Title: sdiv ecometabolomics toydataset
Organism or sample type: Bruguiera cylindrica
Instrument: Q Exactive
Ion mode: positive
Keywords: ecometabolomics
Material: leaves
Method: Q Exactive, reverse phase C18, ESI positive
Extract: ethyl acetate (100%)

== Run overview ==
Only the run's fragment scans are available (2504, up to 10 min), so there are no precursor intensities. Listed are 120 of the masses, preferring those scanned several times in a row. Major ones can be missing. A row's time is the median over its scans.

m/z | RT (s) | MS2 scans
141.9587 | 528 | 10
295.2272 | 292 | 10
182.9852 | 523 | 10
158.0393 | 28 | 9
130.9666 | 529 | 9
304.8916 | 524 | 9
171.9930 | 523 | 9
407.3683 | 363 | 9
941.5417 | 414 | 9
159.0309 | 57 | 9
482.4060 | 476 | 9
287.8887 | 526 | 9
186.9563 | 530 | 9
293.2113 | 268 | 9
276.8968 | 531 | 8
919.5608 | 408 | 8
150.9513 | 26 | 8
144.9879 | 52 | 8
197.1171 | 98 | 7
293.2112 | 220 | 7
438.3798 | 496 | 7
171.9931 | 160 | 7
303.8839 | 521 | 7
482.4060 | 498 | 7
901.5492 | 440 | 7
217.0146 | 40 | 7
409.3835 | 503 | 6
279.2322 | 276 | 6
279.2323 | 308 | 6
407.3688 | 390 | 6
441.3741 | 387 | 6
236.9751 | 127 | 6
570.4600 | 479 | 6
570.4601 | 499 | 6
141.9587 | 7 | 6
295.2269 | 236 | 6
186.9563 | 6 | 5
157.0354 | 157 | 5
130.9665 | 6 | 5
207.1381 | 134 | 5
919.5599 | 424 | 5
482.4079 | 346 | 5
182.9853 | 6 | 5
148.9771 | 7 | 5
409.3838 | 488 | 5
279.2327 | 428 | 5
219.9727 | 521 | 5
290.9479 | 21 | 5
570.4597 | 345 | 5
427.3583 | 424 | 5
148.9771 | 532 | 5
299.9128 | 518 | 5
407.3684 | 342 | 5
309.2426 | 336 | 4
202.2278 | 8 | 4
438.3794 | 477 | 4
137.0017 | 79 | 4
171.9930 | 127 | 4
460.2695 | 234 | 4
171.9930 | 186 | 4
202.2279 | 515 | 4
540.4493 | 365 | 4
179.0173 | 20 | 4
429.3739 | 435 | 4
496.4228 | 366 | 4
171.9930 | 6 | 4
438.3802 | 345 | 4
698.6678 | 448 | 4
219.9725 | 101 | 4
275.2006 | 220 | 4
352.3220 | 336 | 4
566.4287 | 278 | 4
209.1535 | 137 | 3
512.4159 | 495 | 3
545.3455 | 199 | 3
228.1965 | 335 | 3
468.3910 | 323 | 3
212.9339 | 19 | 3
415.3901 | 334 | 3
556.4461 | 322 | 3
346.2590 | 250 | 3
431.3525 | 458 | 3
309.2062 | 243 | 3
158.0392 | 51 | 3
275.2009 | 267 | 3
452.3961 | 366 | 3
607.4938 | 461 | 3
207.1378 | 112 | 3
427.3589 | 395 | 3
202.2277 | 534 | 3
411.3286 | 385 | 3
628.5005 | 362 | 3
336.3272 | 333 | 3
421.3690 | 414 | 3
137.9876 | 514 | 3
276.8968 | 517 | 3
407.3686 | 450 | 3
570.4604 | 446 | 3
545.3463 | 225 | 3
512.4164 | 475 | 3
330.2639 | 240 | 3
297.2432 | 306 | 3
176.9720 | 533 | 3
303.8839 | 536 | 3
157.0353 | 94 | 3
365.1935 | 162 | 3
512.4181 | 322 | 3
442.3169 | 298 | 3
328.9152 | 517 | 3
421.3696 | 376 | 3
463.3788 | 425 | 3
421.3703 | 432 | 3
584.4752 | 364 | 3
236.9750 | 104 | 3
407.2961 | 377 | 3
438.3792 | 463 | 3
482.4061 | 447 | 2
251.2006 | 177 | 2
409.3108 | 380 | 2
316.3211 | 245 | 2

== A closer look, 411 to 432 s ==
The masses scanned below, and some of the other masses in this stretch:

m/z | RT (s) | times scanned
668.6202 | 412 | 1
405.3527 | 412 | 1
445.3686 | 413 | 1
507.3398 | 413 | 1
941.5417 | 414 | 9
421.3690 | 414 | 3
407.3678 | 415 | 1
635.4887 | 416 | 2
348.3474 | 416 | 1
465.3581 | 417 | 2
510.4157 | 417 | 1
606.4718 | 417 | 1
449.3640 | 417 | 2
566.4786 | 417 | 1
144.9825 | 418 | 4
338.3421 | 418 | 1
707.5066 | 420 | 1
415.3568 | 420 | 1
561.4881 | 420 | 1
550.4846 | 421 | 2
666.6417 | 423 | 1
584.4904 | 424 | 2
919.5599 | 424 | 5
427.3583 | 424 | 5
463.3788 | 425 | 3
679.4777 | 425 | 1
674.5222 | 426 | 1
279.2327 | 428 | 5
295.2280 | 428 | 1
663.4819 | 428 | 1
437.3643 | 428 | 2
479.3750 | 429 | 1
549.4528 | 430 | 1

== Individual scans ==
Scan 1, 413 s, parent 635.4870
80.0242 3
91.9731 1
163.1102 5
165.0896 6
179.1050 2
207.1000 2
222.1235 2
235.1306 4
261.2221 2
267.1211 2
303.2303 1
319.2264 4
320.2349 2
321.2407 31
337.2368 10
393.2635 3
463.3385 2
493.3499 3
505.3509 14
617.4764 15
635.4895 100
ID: Best ion formula, uncertain: C36H68NaO7+.
Fragment ions:
  163.1102 = C9H16NaO+
  165.0896 = C8H14NaO2+
  179.1050 = C9H16NaO2+
  207.1000 = C10H16NaO3+
  235.1306 = C12H20NaO3+
  261.2221 = C18H29O+
  267.1211 = C12H20NaO5+
  303.2303 = C18H32NaO2+
  321.2407 = C18H34NaO3+
  393.2635 = C21H38NaO5+
  493.3499 = C27H50NaO6+ (C9H18O lost)
  505.3509 = C28H50NaO6+ (C8H18O lost)
  617.4764 = C36H66NaO6+ (H2O lost)
  635.4895 = C36H68NaO7+ (precursor)

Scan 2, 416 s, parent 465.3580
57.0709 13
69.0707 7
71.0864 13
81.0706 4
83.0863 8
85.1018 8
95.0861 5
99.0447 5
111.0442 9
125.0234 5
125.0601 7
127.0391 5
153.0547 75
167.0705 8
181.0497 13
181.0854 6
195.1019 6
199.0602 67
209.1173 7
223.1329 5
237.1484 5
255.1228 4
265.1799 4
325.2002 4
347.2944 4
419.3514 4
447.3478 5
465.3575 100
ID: Best ion formula, uncertain: C28H49O5+.
Fragment ions:
  57.0709 = C4H9+
  69.0707 = C5H9+
  71.0864 = C5H11+
  81.0706 = C6H9+
  83.0863 = C6H11+
  85.1018 = C6H13+
  95.0861 = C7H11+
  99.0447 = C5H7O2+
  111.0442 = C6H7O2+
  125.0234 = C6H5O3+
  125.0601 = C7H9O2+
  127.0391 = C6H7O3+
  153.0547 = C8H9O3+
  167.0705 = C9H11O3+
  181.0497 = C9H9O4+
  195.1019 = C11H15O3+
  199.0602 = C9H11O5+
  209.1173 = C12H17O3+
  223.1329 = C13H19O3+
  237.1484 = C14H21O3+
  255.1228 = C13H19O5+
  265.1799 = C16H25O3+
  347.2944 = C23H39O2+ (C5H10O3 lost)
  419.3514 = C27H47O3+ (CH2O2 lost)
  447.3478 = C28H47O4+ (H2O lost)
  465.3575 = C28H49O5+ (precursor)

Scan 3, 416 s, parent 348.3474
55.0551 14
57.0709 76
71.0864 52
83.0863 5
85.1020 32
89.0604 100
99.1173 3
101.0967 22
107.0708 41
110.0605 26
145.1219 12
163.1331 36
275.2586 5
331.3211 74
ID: C20H46NO3+; most likely C20H42O3 as [M+NH4]+. No structure assigned.
Structure candidates for C20H42O3 [M+NH4]+, most likely first:
  0.44 1-[2-(2-butoxyethoxy)ethoxy]dodecane, CCCCCCCCCCCCOCCOCCOCCCC
  0.56 other
Fragment ions:
  55.0551 = C4H7+
  57.0709 = C4H9+
  71.0864 = C5H11+
  83.0863 = C6H11+
  85.1020 = C6H13+
  101.0967 = C6H13O+
  107.0708 = C4H11O3+
  145.1219 = C8H17O2+
  163.1331 = C8H19O3+ (C12H27N lost)
  275.2586 = C16H35O3+ (C4H11N lost)
  331.3211 = C20H43O3+ (NH3 lost)

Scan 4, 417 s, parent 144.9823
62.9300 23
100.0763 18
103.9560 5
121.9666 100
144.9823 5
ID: Likely inorganic or metal-containing ion. A better scan would help confirm this.

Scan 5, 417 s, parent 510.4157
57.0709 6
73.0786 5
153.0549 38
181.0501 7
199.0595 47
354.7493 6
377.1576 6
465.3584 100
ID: Best ion formula, uncertain: C30H56NO5+.
Fragment ions:
  57.0709 = C4H9+
  153.0549 = C8H9O3+
  181.0501 = C9H9O4+
  465.3584 = C28H49O5+ (C2H7N lost)

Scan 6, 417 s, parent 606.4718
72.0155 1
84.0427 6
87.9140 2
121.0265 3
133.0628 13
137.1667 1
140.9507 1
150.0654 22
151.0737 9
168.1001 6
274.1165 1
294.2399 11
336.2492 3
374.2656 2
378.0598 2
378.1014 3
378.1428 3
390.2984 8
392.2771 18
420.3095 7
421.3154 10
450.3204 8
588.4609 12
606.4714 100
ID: Best ion formula, uncertain: C36H64NO6+. Another ion of the same compound would help confirm this.

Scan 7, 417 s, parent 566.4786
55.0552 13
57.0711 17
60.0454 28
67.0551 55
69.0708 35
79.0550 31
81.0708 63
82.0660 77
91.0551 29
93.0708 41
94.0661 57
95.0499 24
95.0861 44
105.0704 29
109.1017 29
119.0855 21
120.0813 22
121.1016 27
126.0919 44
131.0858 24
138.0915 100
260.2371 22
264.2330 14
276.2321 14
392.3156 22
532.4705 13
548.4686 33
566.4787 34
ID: Best ion formula, uncertain: C34H64NO5+.
Fragment ions:
  55.0552 = C4H7+
  60.0454 = C2H6NO+
  67.0551 = C5H7+
  69.0708 = C5H9+
  79.0550 = C6H7+
  81.0708 = C6H9+
  82.0660 = C5H8N+
  91.0551 = C7H7+
  93.0708 = C7H9+
  94.0661 = C6H8N+
  95.0499 = C6H7O+
  95.0861 = C7H11+
  105.0704 = C8H9+
  109.1017 = C8H13+
  119.0855 = C9H11+
  120.0813 = C8H10N+
  126.0919 = C7H12NO+
  131.0858 = C10H11+
  138.0915 = C8H12NO+
  260.2371 = C18H30N+
  264.2330 = C17H30NO+
  276.2321 = C18H30NO+
  392.3156 = C24H42NO3+ (C10H22O2 lost)
  548.4686 = C34H62NO4+ (H2O lost)
  566.4787 = C34H64NO5+ (precursor)

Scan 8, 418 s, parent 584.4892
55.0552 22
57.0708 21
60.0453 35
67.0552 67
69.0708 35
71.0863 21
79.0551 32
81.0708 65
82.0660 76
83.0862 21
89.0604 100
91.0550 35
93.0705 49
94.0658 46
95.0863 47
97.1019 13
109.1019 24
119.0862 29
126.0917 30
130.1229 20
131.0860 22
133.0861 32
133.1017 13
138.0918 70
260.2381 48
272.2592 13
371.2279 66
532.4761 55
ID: Best ion formula, uncertain: C34H66NO6+. Another ion of the same compound would help confirm this.
Fragment ions:
  55.0552 = C4H7+
  57.0708 = C4H9+
  60.0453 = C2H6NO+
  67.0552 = C5H7+
  69.0708 = C5H9+
  71.0863 = C5H11+
  79.0551 = C6H7+
  81.0708 = C6H9+
  82.0660 = C5H8N+
  83.0862 = C6H11+
  91.0550 = C7H7+
  93.0705 = C7H9+
  94.0658 = C6H8N+
  95.0863 = C7H11+
  97.1019 = C7H13+
  109.1019 = C8H13+
  119.0862 = C9H11+
  126.0917 = C7H12NO+
  130.1229 = C7H16NO+
  131.0860 = C10H11+
  133.1017 = C10H13+
  138.0918 = C8H12NO+
  260.2381 = C18H30N+
  272.2592 = C16H34NO2+

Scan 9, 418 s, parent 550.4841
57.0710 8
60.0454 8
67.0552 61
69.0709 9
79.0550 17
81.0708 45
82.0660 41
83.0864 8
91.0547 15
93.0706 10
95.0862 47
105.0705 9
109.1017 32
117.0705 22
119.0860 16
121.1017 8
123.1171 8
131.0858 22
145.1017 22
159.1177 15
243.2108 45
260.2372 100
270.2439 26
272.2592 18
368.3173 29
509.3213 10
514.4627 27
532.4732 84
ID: Tentatively the lipid Cer 34:3;O3 (C34H63NO4, [M+H]+).
Fragment ions:
  57.0710 = C4H9+
  60.0454 = C2H6NO+
  67.0552 = C5H7+
  69.0709 = C5H9+
  79.0550 = C6H7+
  81.0708 = C6H9+
  82.0660 = C5H8N+
  83.0864 = C6H11+
  91.0547 = C7H7+
  93.0706 = C7H9+
  95.0862 = C7H11+
  105.0705 = C8H9+
  109.1017 = C8H13+
  117.0705 = C9H9+
  119.0860 = C9H11+
  123.1171 = C9H15+
  131.0858 = C10H11+
  145.1017 = C11H13+
  159.1177 = C12H15+
  243.2108 = C18H27+
  260.2372 = C18H30N+
  270.2439 = C16H32NO2+
  272.2592 = C16H34NO2+
  368.3173 = C22H42NO3+ (C12H22O lost)
  514.4627 = C34H60NO2+ (2 H2O lost)
  532.4732 = C34H62NO3+ (H2O lost)

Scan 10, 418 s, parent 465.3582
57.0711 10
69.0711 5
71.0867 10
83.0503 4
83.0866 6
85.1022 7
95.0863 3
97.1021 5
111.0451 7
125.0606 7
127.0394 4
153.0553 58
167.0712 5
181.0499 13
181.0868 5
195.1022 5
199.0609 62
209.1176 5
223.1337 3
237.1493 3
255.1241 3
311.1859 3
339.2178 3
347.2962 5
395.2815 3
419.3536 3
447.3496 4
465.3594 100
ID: Best ion formula, uncertain: C28H49O5+.
Fragment ions:
  57.0711 = C4H9+
  69.0711 = C5H9+
  71.0867 = C5H11+
  83.0503 = C5H7O+
  83.0866 = C6H11+
  85.1022 = C6H13+
  95.0863 = C7H11+
  97.1021 = C7H13+
  111.0451 = C6H7O2+
  125.0606 = C7H9O2+
  127.0394 = C6H7O3+
  153.0553 = C8H9O3+
  167.0712 = C9H11O3+
  181.0499 = C9H9O4+
  181.0868 = C10H13O3+
  195.1022 = C11H15O3+
  199.0609 = C9H11O5+
  209.1176 = C12H17O3+
  223.1337 = C13H19O3+
  237.1493 = C14H21O3+
  255.1241 = C13H19O5+
  311.1859 = C17H27O5+ (C11H22 lost)
  339.2178 = C19H31O5+ (C9H18 lost)
  347.2962 = C23H39O2+ (C5H10O3 lost)
  395.2815 = C23H39O5+ (C5H10 lost)
  419.3536 = C27H47O3+ (CH2O2 lost)
  447.3496 = C28H47O4+ (H2O lost)
  465.3594 = C28H49O5+ (precursor)

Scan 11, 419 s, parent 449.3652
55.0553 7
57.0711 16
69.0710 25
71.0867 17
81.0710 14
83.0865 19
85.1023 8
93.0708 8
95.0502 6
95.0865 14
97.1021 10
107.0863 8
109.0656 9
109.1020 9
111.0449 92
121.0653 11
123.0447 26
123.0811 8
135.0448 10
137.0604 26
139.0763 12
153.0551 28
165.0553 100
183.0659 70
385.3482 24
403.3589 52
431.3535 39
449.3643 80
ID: Ion formula C28H49O4+; adduct and structure open.
Fragment ions:
  55.0553 = C4H7+
  57.0711 = C4H9+
  69.0710 = C5H9+
  71.0867 = C5H11+
  81.0710 = C6H9+
  83.0865 = C6H11+
  85.1023 = C6H13+
  93.0708 = C7H9+
  95.0502 = C6H7O+
  95.0865 = C7H11+
  97.1021 = C7H13+
  107.0863 = C8H11+
  109.0656 = C7H9O+
  109.1020 = C8H13+
  111.0449 = C6H7O2+
  121.0653 = C8H9O+
  123.0447 = C7H7O2+
  123.0811 = C8H11O+
  135.0448 = C8H7O2+
  137.0604 = C8H9O2+
  139.0763 = C8H11O2+
  153.0551 = C8H9O3+
  165.0553 = C9H9O3+
  183.0659 = C9H11O4+
  385.3482 = C27H45O+ (CH2O2 + H2O lost)
  403.3589 = C27H47O2+ (CH2O2 lost)
  431.3535 = C28H47O3+ (H2O lost)
  449.3643 = C28H49O4+ (precursor)

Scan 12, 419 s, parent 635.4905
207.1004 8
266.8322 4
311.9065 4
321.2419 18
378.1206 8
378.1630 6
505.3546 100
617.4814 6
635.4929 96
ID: Tentative formulas, best first: C38H67O7+ 0.79; C39H63N4O3+ 0.13. Top candidate: [M+H]+ of C38H66O7. If C38H67O7+: assigned ions: 617.4814 C38H65O6+, 505.3546 C30H49O6+, 321.2419 C20H33O3+.

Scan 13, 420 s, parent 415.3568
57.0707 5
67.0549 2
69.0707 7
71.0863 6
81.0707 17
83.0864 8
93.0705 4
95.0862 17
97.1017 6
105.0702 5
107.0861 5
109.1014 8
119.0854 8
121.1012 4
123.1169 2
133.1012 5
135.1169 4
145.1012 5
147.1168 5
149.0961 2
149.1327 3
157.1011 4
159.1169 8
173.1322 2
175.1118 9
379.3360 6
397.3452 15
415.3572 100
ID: C28H47O2+; most likely C28H46O2 as [M+H]+. No structure assigned. Class: Steroids and steroid derivatives.
Structure candidates for C28H46O2 [M+H]+, most likely first:
  0.12 7-Ketocampesterol, CC(C)C(C)CCC(C)C1CCC2C3C(=O)C=C4CC(O)CCC4(C)C3CCC12C
  0.10 CC(C)C(C)CCC(C)C1CCC2C3C(C=O)=C4CC(O)CCC4(C)C3CCC12C
  0.04 5a-Campestan-3,6-dion, CC(C)C(C)CCC(C)C1CCC2C3CC(=O)C4CC(=O)CCC4(C)C3CCC12C
  0.04 CCC(CCCC1CCC2C3C(=O)C=C4CC(O)CCC4(C)C3CCC12C)C(C)C
  0.03 CC(CCCC(C)(C)C)C1CCC2C3C(=O)C=C4CC(O)CCC4(C)C3CCC12C
  0.67 other
Fragment ions:
  57.0707 = C4H9+
  67.0549 = C5H7+
  69.0707 = C5H9+
  71.0863 = C5H11+
  81.0707 = C6H9+
  83.0864 = C6H11+
  93.0705 = C7H9+
  95.0862 = C7H11+
  97.1017 = C7H13+
  105.0702 = C8H9+
  107.0861 = C8H11+
  109.1014 = C8H13+
  119.0854 = C9H11+
  123.1169 = C9H15+
  133.1012 = C10H13+
  135.1169 = C10H15+
  145.1012 = C11H13+
  147.1168 = C11H15+
  149.0961 = C10H13O+
  149.1327 = C11H17+
  157.1011 = C12H13+
  159.1169 = C12H15+
  173.1322 = C13H17+
  175.1118 = C12H15O+
  379.3360 = C28H43+ (2 H2O lost)
  415.3572 = C28H47O2+ (precursor)

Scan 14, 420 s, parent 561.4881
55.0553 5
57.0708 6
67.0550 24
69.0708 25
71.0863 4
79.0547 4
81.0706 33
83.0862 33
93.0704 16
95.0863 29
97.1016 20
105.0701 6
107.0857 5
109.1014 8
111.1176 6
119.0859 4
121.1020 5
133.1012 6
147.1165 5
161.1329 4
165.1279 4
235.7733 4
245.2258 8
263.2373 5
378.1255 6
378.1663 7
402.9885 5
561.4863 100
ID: Ion formula C36H65O4+; adduct and structure open.
Fragment ions:
  55.0553 = C4H7+
  57.0708 = C4H9+
  67.0550 = C5H7+
  69.0708 = C5H9+
  71.0863 = C5H11+
  79.0547 = C6H7+
  81.0706 = C6H9+
  83.0862 = C6H11+
  93.0704 = C7H9+
  95.0863 = C7H11+
  97.1016 = C7H13+
  105.0701 = C8H9+
  107.0857 = C8H11+
  109.1014 = C8H13+
  111.1176 = C8H15+
  119.0859 = C9H11+
  133.1012 = C10H13+
  147.1165 = C11H15+
  161.1329 = C12H17+
  165.1279 = C11H17O+
  263.2373 = C18H31O+
  561.4863 = C36H65O4+ (precursor)

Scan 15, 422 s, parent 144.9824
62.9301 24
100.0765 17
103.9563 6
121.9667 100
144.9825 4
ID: Likely inorganic or metal-containing ion. A better scan would help confirm this.

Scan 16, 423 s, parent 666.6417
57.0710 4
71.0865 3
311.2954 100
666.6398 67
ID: Tentatively dimethylbis[2-(octadecanoyloxy)ethyl]azanium, CCCCCCCCCCCCCCCCCC(=O)OCC[N+](C)(C)CCOC(=O)CCCCCCCCCCCCCCCCC or a related isomer (C42H84NO4, [M]+). Class: Fatty Acyls.
Fragment ions:
  57.0710 = C4H9+
  311.2954 = C20H39O2+
  666.6398 = C42H84NO4+ (precursor)

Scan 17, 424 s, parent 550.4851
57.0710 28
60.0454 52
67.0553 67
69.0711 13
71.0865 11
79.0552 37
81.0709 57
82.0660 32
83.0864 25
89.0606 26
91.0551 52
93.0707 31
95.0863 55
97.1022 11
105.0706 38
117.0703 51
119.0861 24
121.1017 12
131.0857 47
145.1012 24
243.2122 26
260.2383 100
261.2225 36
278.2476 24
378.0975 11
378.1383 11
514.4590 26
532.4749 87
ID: Tentatively the lipid Cer 34:3;O3 (C34H63NO4, [M+H]+).
Fragment ions:
  57.0710 = C4H9+
  60.0454 = C2H6NO+
  67.0553 = C5H7+
  69.0711 = C5H9+
  71.0865 = C5H11+
  79.0552 = C6H7+
  81.0709 = C6H9+
  82.0660 = C5H8N+
  83.0864 = C6H11+
  91.0551 = C7H7+
  93.0707 = C7H9+
  95.0863 = C7H11+
  97.1022 = C7H13+
  105.0706 = C8H9+
  117.0703 = C9H9+
  119.0861 = C9H11+
  131.0857 = C10H11+
  145.1012 = C11H13+
  243.2122 = C18H27+
  260.2383 = C18H30N+
  261.2225 = C18H29O+
  278.2476 = C18H32NO+
  532.4749 = C34H62NO3+ (H2O lost)

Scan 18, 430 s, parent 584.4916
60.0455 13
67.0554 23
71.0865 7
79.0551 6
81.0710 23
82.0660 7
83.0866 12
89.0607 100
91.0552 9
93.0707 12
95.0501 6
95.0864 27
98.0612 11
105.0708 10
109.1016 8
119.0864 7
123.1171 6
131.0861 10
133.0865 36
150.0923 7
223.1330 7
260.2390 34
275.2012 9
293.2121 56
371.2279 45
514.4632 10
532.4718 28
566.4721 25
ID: Low-mass fragments fit 150.0923 C9H12NO+, 131.0861 C10H11+, 123.1171 C9H15+, 119.0864 C9H11+, 109.1016 C8H13+, 105.0708 C8H9+, 98.0612 C5H8NO+, 95.0864 C7H11+, 95.0501 C6H7O+, 93.0707 C7H9+, 91.0552 C7H7+, 89.0607 C4H9O2+, 83.0866 C6H11+, 82.0660 C5H8N+, 81.0710 C6H9+, 79.0551 C6H7+, 71.0865 C5H11+, 67.0554 C5H7+, 60.0455 C2H6NO+. Often a marker: 89.0607 (polyethylene glycol unit); isomers are possible.

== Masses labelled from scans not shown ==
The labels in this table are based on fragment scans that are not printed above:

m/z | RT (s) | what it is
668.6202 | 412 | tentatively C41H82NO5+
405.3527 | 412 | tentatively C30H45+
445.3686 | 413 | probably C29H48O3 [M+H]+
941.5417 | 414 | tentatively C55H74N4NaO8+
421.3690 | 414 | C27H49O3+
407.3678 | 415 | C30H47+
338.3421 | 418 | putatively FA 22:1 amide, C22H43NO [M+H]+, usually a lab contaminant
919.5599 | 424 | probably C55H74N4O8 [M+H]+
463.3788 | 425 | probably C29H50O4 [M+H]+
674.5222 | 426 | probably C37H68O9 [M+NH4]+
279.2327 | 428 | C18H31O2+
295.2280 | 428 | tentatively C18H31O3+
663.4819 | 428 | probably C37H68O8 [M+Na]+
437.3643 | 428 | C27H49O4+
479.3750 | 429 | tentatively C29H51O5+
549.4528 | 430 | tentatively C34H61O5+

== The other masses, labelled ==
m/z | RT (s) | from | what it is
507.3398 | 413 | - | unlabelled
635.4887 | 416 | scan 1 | tentatively C36H68NaO7+
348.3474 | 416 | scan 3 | probably C20H42O3 [M+NH4]+
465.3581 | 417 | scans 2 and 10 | tentatively C28H49O5+
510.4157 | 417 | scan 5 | tentatively C30H56NO5+
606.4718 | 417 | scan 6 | tentatively C36H64NO6+
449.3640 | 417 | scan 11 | C28H49O4+
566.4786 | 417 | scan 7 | tentatively C34H64NO5+
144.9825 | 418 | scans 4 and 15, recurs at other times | probably an inorganic or metal-containing ion (perhaps background, or a peak's tail)
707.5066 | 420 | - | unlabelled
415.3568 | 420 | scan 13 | probably C28H46O2 [M+H]+
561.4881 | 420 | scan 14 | C36H65O4+
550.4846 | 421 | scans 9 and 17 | tentatively Cer 34:3;O3, C34H63NO4 [M+H]+
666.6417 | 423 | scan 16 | tentatively dimethylbis[2-(octadecanoyloxy)ethyl]azanium or an isomer, C42H84NO4 [M]+, usually a lab contaminant
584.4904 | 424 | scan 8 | tentatively C34H66NO6+
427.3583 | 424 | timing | probably [M+H-2H2O]+ of the molecule that gives 463.3788 (C29H50O4)
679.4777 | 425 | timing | probably [M+Na]+ of the molecule that gives 674.5222 (C37H68O9)

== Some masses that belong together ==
- At 425 s, 2 masses probably come from one molecule, C29H50O4: 463.3788 [M+H]+ and 427.3583 [M+H-2H2O]+.
- At 426 s, 2 masses probably come from one molecule, C37H68O9: 674.5222 [M+NH4]+ and 679.4777 [M+Na]+.